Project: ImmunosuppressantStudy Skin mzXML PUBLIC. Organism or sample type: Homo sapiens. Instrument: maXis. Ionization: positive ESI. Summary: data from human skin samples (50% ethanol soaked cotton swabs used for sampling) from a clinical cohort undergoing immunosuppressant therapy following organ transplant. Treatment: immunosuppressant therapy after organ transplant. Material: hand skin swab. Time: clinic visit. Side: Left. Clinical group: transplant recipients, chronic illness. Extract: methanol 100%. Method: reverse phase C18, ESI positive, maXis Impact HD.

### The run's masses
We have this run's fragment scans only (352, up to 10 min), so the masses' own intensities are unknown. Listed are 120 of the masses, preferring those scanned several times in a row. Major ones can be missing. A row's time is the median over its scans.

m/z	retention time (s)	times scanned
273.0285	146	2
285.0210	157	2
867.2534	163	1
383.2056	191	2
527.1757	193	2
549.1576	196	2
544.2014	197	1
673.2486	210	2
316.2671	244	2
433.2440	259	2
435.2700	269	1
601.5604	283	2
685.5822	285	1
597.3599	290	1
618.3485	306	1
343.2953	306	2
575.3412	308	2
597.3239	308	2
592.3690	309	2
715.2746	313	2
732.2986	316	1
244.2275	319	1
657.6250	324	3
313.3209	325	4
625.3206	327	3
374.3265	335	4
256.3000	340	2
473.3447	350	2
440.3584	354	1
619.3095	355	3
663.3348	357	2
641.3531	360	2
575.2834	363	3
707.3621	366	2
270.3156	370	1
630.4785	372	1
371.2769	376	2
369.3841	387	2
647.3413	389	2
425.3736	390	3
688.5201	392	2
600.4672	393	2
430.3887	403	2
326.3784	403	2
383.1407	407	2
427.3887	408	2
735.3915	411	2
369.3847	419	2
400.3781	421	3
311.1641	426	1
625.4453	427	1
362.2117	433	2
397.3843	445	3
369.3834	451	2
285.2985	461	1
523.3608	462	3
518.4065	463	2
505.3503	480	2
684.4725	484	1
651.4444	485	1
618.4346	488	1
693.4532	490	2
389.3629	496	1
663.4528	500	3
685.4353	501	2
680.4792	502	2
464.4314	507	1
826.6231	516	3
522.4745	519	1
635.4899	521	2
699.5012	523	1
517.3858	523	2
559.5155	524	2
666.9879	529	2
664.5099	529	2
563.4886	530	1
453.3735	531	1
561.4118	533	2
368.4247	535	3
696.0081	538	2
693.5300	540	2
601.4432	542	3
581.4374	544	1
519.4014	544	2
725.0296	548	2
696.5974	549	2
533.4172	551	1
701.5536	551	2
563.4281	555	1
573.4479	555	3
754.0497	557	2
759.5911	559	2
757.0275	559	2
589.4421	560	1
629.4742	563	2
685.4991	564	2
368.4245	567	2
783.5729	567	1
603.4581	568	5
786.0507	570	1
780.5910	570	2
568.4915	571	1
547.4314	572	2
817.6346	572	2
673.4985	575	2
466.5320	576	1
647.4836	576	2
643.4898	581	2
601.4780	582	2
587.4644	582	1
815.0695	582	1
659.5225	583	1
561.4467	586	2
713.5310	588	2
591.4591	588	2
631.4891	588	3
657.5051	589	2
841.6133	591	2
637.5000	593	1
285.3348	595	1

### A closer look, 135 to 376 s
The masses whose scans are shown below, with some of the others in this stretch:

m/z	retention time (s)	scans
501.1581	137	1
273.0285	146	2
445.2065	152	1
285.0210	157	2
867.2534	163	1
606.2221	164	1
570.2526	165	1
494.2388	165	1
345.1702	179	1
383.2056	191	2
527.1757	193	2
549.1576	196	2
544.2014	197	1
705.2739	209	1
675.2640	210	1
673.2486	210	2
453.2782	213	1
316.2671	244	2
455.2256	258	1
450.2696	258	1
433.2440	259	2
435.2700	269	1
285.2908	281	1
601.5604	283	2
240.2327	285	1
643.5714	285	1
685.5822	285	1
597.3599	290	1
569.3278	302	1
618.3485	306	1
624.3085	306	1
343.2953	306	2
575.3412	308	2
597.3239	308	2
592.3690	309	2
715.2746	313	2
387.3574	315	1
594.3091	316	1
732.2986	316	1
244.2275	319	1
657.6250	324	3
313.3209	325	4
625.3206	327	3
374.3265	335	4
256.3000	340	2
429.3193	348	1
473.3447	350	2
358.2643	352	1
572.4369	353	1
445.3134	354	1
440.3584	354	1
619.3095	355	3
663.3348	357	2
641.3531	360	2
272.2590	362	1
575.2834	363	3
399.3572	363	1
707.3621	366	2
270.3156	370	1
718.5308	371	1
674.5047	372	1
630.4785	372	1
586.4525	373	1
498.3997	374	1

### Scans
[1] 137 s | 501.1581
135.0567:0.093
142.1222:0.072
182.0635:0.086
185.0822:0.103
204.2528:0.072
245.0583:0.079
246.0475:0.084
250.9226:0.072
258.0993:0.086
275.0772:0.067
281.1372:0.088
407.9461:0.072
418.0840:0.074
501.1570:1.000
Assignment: Tentative composition C20H30NaO13+. This scan alone may not settle the call.

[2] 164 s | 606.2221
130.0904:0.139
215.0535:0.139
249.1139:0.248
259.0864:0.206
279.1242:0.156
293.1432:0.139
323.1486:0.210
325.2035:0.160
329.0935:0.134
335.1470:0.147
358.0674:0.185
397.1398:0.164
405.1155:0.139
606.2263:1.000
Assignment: Tentative composition C28H38NaO13+. The selected precursor is its M+1 isotope peak.

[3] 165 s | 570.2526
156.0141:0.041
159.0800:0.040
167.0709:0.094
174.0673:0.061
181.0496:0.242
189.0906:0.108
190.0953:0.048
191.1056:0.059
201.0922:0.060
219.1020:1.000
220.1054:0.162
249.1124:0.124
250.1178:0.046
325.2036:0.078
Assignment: Peaks explained: 219.1020 C13H15O3+, 181.0496 C9H9O4+. [M+NH4]+ of C27H36O12; a weak lead is 5'-Methoxyisolariciresinol 3alpha-O-beta-glucopyranoside, COc1cc2c(cc1O)C(c1cc(OC)c(O)c(OC)c1)C(COC1OC(CO)C(O)C(O)C1O)C(CO)C2 or something close to it.
Chance of each structure for C27H36O12 [M+NH4]+: 5'-Methoxyisolariciresinol 3alpha-O-beta-glucopyranoside, COc1cc2c(cc1O)C(c1cc(OC)c(O)c(OC)c1)C(COC1OC(CO)C(O)C(O)C1O)C(CO)C2, p=17%; Lyoniside, COc1cc(C2c3c(cc(OC)c(O)c3OC)CC(CO)C2COC2OCC(O)C(O)C2O)cc(OC)c1O, p=13%; something else, p=70%

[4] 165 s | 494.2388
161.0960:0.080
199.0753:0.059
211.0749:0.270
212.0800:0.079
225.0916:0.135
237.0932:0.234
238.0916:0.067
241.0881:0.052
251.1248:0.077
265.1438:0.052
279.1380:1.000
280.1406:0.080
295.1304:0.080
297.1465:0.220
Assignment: Fragment formulas: 265.1438 C15H21O4+, 238.0916 C8H16NO7+, 225.0916 C15H13O2+, 211.0749 C14H11O2+, 199.0753 C13H11O2+, 161.0960 C11H13O+. Likely formula C25H32O9 ([M+NH4]+, ion C25H36NO9+). Some main peaks are unassigned, so the spectrum may be mixed.

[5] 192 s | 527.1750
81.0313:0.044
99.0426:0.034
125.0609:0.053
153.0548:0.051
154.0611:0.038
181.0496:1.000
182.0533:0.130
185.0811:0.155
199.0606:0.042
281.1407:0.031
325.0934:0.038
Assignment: Assigned product ions: 185.0811 C9H13O4+, 181.0496 C9H9O4+, 153.0548 C8H9O3+. [M+H]+ of C24H30O13; a weak lead is COc1cc(C(=O)OCC2OC(Oc3cc(OC)c(OC)c(OC)c3)C(O)C(O)C2O)cc(OC)c1O or something close to it.
Chance of each structure for C24H30O13 [M+H]+: COc1cc(C(=O)OCC2OC(Oc3cc(OC)c(OC)c(OC)c3)C(O)C(O)C2O)cc(OC)c1O, p=12%; COc1cc(OC)c(OC2OC(COC(=O)c3cc(OC)c(O)c(OC)c3)C(O)C(O)C2O)c(OC)c1 (in silico), p=4%; something else, p=84%

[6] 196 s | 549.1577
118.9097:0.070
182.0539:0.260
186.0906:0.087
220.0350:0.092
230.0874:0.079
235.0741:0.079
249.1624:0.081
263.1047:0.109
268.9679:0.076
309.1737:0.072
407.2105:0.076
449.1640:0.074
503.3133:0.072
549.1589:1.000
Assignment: Elutes with scan 5, and the two masses fit one molecule, C24H30O13, as [M+H]+ there and [M+Na]+ here. So this ion is probably C24H30NaO13+.

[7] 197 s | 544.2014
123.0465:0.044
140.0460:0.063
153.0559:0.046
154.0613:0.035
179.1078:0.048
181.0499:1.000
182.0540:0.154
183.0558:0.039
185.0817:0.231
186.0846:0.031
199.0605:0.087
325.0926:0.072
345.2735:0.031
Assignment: Appears at about the same time as scan 5, and together they fit one molecule, C24H30O13, as [M+H]+ there and [M+NH4]+ here. Fragments: 185.0817 C9H13O4+, 181.0499 C9H9O4+. [M+NH4]+ of C24H30O13; a weak lead is COc1cc(C(=O)OCC2OC(Oc3cc(OC)c(OC)c(OC)c3)C(O)C(O)C2O)cc(OC)c1O or something close to it. Likely class: Tannins.
Chance of each structure for C24H30O13 [M+NH4]+: COc1cc(C(=O)OCC2OC(Oc3cc(OC)c(OC)c(OC)c3)C(O)C(O)C2O)cc(OC)c1O, p=38%; something else, p=62%

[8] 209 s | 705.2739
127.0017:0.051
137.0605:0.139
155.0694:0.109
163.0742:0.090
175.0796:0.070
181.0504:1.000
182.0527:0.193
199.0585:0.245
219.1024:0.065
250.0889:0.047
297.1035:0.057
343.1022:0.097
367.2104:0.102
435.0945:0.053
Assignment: Likely formula C35H44O15 ([M+H]+, ion C35H45O15+). This scan alone may not settle the call.
Chance of each structure for C35H44O15 [M+H]+: COc1cc(CC(CO)C(CO)Cc2ccc(OC3OC(COC(=O)c4cc(OC)c(O)c(OC)c4)C(O)C(O)C3O)c(OC)c2)ccc1O (in silico), p=17%; something else, p=83%

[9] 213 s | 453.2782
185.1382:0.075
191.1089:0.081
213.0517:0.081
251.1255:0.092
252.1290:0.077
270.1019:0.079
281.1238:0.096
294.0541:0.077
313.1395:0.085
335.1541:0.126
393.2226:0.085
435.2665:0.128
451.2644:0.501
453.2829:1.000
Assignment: Neutral losses: H2O to 435.2665. No confident formula. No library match.

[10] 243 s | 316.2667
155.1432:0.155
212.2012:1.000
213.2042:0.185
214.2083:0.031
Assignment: Formula candidates: C18H38NOS+ 0.15. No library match.

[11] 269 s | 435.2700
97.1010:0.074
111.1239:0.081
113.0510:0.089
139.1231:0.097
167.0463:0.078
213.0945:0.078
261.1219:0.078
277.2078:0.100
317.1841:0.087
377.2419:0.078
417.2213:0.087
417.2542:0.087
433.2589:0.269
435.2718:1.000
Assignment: Small ions: 139.1231 C8H15N2+, 97.1010 C7H13+. No confident formula. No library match.

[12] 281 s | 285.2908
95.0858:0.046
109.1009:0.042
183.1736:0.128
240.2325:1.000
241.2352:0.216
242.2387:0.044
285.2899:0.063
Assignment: Neutral losses: C2H7N to 240.2325. Likely formula C17H36N2O ([M+H]+, ion C17H37N2O+). This scan alone may not settle the call.
Chance of each structure for C17H36N2O [M+H]+: N-[2-(dimethylamino)ethyl]tridecanamide, CCCCCCCCCCCCC(=O)NCCN(C)C, p=14%; N-[3-(Dimethylamino)propyl]dodecanamide, CCCCCCCCCCCC(=O)NCCCN(C)C, p=8%; N-[3-(ethylamino)propyl]dodecanamide, CCCCCCCCCCCC(=O)NCCCNCC, p=8%; something else, p=70%

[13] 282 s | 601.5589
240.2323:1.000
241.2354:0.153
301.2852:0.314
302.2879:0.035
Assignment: Assigned product ions: 301.2852 C17H37N2O2+, 240.2323 C15H30NO+. Tentative composition C34H73N4O4+.

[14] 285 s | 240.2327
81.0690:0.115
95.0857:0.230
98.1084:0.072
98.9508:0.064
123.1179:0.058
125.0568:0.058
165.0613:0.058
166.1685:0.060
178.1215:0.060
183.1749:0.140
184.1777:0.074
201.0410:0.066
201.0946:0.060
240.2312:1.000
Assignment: Fragment formulas: 183.1749 C12H23O+, 123.1179 C9H15+, 95.0857 C7H11+, 81.0690 C6H9+. Tentative composition C15H30NO+.

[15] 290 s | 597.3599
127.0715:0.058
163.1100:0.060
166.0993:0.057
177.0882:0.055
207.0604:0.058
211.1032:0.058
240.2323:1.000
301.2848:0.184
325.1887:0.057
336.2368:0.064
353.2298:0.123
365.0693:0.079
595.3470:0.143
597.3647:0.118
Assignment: No confident formula. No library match.

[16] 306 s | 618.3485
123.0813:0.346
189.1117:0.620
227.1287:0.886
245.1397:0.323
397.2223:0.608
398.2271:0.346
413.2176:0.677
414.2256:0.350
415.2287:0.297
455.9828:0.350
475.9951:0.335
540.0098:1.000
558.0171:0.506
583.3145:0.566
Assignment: Neutral losses: H2O + NH3 to 583.3145. Peaks explained: 413.2176 C21H33O8+, 397.2223 C21H33O7+, 227.1287 C12H19O4+, 189.1117 C9H17O4+. Tentative composition C30H52NO12+.

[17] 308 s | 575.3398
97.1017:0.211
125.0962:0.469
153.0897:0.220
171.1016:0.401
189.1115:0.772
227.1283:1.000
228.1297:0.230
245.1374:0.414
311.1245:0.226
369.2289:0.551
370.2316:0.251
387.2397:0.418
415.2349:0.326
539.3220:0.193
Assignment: Peaks explained: 227.1283 C12H19O4+, 189.1115 C9H17O4+. Tentative composition C29H51O11+.

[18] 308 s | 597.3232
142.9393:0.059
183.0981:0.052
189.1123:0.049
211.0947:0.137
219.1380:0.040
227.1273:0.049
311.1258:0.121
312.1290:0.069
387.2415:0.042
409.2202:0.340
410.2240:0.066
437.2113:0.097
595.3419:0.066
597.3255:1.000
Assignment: Tentative composition C29H50NaO11+.

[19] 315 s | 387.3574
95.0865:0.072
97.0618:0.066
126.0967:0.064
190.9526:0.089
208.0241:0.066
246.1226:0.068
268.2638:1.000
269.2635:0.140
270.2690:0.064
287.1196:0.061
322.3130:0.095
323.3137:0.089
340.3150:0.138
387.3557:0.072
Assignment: [M]+ of C22H47N2O3; a weak lead is CCCCCCCCCCCCCC(=O)NCCC[N+](C)(C)CC(O)CO or something close to it. This scan alone may not settle the call.

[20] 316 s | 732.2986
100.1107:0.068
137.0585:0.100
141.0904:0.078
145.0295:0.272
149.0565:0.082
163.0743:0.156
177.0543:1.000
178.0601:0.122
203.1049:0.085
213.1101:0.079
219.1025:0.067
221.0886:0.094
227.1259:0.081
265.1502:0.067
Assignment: Likely formula C40H42O12 ([M+NH4]+, ion C40H46NO12+). This scan alone may not settle the call.
Chance of each structure for C40H42O12 [M+NH4]+: COc1cc(C=CC(=O)OCC(Cc2ccc(O)c(OC)c2)C(COC(=O)C=Cc2ccc(O)c(OC)c2)Cc2ccc(O)c(OC)c2)ccc1O, p=27%; COc1ccc(C=CC(=O)OCC(Cc2ccc(O)c(OC)c2)C(COC(=O)C=Cc2ccc(O)c(OC)c2)Cc2ccc(O)c(OC)c2)cc1O, p=16%; COc1cc(C=CC(=O)Oc2ccc(CC(CO)C(CO)Cc3ccc(OC(=O)C=Cc4ccc(O)c(OC)c4)c(OC)c3)cc2OC)ccc1O, p=4%; something else, p=53%

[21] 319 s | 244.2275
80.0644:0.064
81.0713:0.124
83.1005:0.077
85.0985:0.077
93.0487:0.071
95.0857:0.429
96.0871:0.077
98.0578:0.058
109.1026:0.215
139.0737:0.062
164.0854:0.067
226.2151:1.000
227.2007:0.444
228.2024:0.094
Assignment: Neutral losses: NH3 to 227.2007. Ion formula C14H30NO2+; adduct and structure open. This scan alone may not settle the call.

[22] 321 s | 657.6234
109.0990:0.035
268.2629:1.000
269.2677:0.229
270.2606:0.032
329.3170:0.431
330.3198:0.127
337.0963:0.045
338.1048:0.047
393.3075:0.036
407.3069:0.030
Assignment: Assigned ions: 329.3170 C19H41N2O2+, 268.2629 C17H34NO+. Tentative composition C38H81N4O4+.

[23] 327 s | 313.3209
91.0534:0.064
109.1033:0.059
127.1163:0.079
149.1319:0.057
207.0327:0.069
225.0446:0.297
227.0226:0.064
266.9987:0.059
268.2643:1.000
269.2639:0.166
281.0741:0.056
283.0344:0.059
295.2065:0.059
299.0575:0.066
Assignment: Neutral losses: C2H7N to 268.2643. Likely formula C19H40N2O ([M+H]+, ion C19H41N2O+).

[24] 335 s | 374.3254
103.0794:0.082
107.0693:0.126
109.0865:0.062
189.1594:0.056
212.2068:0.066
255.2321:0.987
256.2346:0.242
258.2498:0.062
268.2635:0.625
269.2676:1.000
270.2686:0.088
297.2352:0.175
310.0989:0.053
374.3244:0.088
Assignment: Assigned ions: 268.2635 C17H34NO+, 255.2321 C16H31O2+. Tentative composition C21H44NO4+.

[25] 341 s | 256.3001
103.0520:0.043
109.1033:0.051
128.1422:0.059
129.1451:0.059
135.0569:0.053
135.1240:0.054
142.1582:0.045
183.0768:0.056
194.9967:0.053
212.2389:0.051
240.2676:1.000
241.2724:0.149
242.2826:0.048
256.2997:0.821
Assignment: Tentative composition C17H38N+. This scan alone may not settle the call.

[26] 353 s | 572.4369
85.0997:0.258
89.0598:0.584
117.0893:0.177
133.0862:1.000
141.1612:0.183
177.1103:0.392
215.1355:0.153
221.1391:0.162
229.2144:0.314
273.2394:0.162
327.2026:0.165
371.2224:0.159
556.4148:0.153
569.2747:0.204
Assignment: Fragment formulas: 327.2026 C14H31O8+, 221.1391 C10H21O5+, 133.0862 C6H13O3+, 89.0598 C4H9O2+. [M+NH4]+ of C28H58O10; a weak lead is CCCCCCCCCCOCCOCCOCCOCCOCCOCCOCCOCCOCCO or something close to it.

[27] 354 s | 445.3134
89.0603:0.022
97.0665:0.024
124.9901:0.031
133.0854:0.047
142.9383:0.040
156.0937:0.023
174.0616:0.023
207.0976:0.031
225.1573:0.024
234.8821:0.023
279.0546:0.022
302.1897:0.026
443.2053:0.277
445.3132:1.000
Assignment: Tentative composition C22H46NaO7+. This ion alone may not settle the call.

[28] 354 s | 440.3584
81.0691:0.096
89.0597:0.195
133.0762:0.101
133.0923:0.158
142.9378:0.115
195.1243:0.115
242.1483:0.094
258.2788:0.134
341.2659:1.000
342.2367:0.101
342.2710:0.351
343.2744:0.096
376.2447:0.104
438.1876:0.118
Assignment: Tentative composition C22H50NO7+. This scan alone may not settle the call.

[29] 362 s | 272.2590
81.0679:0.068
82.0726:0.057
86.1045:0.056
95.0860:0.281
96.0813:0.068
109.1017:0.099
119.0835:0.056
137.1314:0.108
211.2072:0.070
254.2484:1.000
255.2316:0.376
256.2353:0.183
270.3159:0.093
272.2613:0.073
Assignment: Neutral losses: NH3 to 255.2316, H2O to 254.2484. Assigned product ions: 255.2316 C16H31O2+, 254.2484 C16H32NO+, 95.0860 C7H11+. Likely formula C16H33NO2 ([M+H]+, ion C16H34NO2+).

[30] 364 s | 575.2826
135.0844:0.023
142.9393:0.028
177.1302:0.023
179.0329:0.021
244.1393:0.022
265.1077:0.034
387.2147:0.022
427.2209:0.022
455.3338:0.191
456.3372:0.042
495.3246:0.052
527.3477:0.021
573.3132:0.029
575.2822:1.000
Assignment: Tentative composition C29H44NaO10+. This scan alone may not settle the call.

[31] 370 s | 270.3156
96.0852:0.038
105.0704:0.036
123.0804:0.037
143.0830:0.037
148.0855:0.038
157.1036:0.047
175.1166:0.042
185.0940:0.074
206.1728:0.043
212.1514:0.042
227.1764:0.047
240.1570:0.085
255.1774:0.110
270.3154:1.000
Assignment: Tentative composition C18H40N+.

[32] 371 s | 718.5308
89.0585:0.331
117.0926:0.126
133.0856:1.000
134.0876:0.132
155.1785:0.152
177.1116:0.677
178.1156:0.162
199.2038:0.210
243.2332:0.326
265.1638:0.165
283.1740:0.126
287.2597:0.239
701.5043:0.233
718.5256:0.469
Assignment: Neutral losses: NH3 to 701.5043. Assigned ions: 243.2332 C15H31O2+, 177.1116 C8H17O4+, 133.0856 C6H13O3+. [M+NH4]+ of C35H72O13; a weak lead is CCCCCCCCCCCOCCOCCOCCOCCOCCOCCOCCOCCOCCOCCOCCOCCO or something close to it.
Chance of each structure for C35H72O13 [M+NH4]+: CCCCCCCCCCCOCCOCCOCCOCCOCCOCCOCCOCCOCCOCCOCCOCCO, p=43%; something else, p=57%

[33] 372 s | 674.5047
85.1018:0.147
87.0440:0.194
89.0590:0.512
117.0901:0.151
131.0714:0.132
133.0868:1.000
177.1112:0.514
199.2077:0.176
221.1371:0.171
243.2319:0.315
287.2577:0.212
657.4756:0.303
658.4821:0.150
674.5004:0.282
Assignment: Neutral losses: NH3 to 657.4756. Peaks explained: 243.2319 C15H31O2+, 177.1112 C8H17O4+, 133.0868 C6H13O3+, 89.0590 C4H9O2+. [M+NH4]+ of C33H68O12; a weak lead is CCCCCCCCCCCOCCOCCOCCOCCOCCOCCOCCOCCOCCOCCOCCO or something close to it.

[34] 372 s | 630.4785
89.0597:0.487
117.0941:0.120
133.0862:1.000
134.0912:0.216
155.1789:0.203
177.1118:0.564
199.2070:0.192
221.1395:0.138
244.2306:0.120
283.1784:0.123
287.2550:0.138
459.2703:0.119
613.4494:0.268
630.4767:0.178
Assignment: Assigned product ions: 613.4494 C31H65O11+, 177.1118 C8H17O4+, 133.0862 C6H13O3+, 89.0597 C4H9O2+. Likely formula C31H64O11 ([M+NH4]+, ion C31H68NO11+).
Chance of each structure for C31H64O11 [M+NH4]+: CCCCCCCCCCCOCCOCCOCCOCCOCCOCCOCCOCCOCCOCCO, p=48%; something else, p=52%

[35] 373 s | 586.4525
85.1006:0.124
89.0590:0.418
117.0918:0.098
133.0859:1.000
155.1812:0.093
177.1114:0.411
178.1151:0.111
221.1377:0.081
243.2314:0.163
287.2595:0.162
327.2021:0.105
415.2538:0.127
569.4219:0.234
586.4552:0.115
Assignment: Fragments: 133.0859 C6H13O3+, 89.0590 C4H9O2+. [M+NH4]+ of C29H60O10; a weak lead is CCCCCCCCCCCOCCOCCOCCOCCOCCOCCOCCOCCOCCO or something close to it.

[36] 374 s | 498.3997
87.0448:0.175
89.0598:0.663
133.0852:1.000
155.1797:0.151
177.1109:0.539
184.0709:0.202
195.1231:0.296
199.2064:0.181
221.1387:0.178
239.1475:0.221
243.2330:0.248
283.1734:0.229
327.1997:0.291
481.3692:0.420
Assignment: Likely formula C25H52O8 ([M+NH4]+, ion C25H56NO8+).
Chance of each structure for C25H52O8 [M+NH4]+: CCCCCCCCCCCOCCOCCOCCOCCOCCOCCOCCO, p=38%; CCCCCCCCCCCCOCC(O)COCCOCCOCCOCCOCCO, p=9%; something else, p=53%

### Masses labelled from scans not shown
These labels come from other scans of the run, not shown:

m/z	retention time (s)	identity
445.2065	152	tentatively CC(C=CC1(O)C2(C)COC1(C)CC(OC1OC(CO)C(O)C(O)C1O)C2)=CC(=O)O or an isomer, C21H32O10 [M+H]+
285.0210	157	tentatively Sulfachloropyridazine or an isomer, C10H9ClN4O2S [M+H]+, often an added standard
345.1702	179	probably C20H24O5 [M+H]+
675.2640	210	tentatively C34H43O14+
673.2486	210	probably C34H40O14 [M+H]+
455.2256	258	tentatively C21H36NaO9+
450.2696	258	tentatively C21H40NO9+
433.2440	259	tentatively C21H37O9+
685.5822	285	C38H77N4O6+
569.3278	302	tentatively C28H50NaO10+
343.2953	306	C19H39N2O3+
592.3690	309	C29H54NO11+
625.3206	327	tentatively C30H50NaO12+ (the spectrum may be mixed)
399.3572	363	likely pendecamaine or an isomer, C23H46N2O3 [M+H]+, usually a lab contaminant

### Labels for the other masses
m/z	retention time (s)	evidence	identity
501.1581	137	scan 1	tentatively C20H30NaO13+
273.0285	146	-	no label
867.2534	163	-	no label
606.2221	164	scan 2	perhaps an isotope peak of C28H38NaO13+
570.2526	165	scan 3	tentatively 5'-Methoxyisolariciresinol 3alpha-O-beta-glucopyranoside or an isomer, C27H36O12 [M+NH4]+
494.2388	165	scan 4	probably C25H32O9 [M+NH4]+ (the spectrum may be mixed)
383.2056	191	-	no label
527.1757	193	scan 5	tentatively COc1cc(C(=O)OCC2OC(Oc3cc(OC)c(OC)c(OC)c3)C(O)C(O)C2O)cc(OC)c1O or an isomer, C24H30O13 [M+H]+
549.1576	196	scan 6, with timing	probably [M+Na]+ of the molecule that gives 527.1757 (C24H30O13)
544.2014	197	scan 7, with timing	probably [M+NH4]+ of the molecule that gives 527.1757 (C24H30O13)
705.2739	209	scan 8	probably C35H44O15 [M+H]+
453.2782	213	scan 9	no label
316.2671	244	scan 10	no label
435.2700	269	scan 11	no label
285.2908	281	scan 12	probably C17H36N2O [M+H]+
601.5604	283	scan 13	tentatively C34H73N4O4+
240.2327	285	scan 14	tentatively C15H30NO+
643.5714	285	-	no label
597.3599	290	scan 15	no label
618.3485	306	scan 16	tentatively C30H52NO12+
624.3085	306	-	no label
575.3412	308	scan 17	tentatively C29H51O11+
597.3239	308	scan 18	tentatively C29H50NaO11+
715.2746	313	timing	probably [M+H]+ of the molecule that gives 732.2986 (C40H42O12)
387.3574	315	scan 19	tentatively CCCCCCCCCCCCCC(=O)NCCC[N+](C)(C)CC(O)CO or an isomer, C22H47N2O3 [M]+, usually a lab contaminant
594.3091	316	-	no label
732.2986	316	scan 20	probably C40H42O12 [M+NH4]+
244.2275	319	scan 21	probably C14H30NO2+
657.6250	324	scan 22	tentatively C38H81N4O4+
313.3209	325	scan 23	probably C19H40N2O [M+H]+
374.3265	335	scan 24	tentatively C21H44NO4+
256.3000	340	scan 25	tentatively C17H38N+
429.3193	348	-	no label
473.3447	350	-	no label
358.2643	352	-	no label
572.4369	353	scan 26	tentatively CCCCCCCCCCOCCOCCOCCOCCOCCOCCOCCOCCOCCO or an isomer, C28H58O10 [M+NH4]+, usually a lab contaminant
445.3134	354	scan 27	tentatively C22H46NaO7+
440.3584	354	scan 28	tentatively C22H50NO7+
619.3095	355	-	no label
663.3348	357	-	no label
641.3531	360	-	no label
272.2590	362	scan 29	probably C16H33NO2 [M+H]+
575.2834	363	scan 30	tentatively C29H44NaO10+
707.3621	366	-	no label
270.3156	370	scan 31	tentatively C18H40N+
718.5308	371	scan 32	tentatively CCCCCCCCCCCOCCOCCOCCOCCOCCOCCOCCOCCOCCOCCOCCOCCO or an isomer, C35H72O13 [M+NH4]+, usually a lab contaminant
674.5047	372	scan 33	tentatively CCCCCCCCCCCOCCOCCOCCOCCOCCOCCOCCOCCOCCOCCOCCO or an isomer, C33H68O12 [M+NH4]+, usually a lab contaminant
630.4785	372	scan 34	probably C31H64O11 [M+NH4]+
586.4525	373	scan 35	tentatively CCCCCCCCCCCOCCOCCOCCOCCOCCOCCOCCOCCOCCO or an isomer, C29H60O10 [M+NH4]+, usually a lab contaminant
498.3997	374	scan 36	probably C25H52O8 [M+NH4]+

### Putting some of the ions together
- At 193 s, 3 masses probably come from one molecule, tentatively COc1cc(C(=O)OCC2OC(Oc3cc(OC)c(OC)c(OC)c3)C(O)C(O)C2O)cc(OC)c1O or an isomer (C24H30O13): 527.1757 [M+H]+, 549.1576 [M+Na]+ and 544.2014 [M+NH4]+.
- At 316 s, 2 masses probably come from one molecule, C40H42O12: 732.2986 [M+NH4]+ and 715.2746 [M+H]+.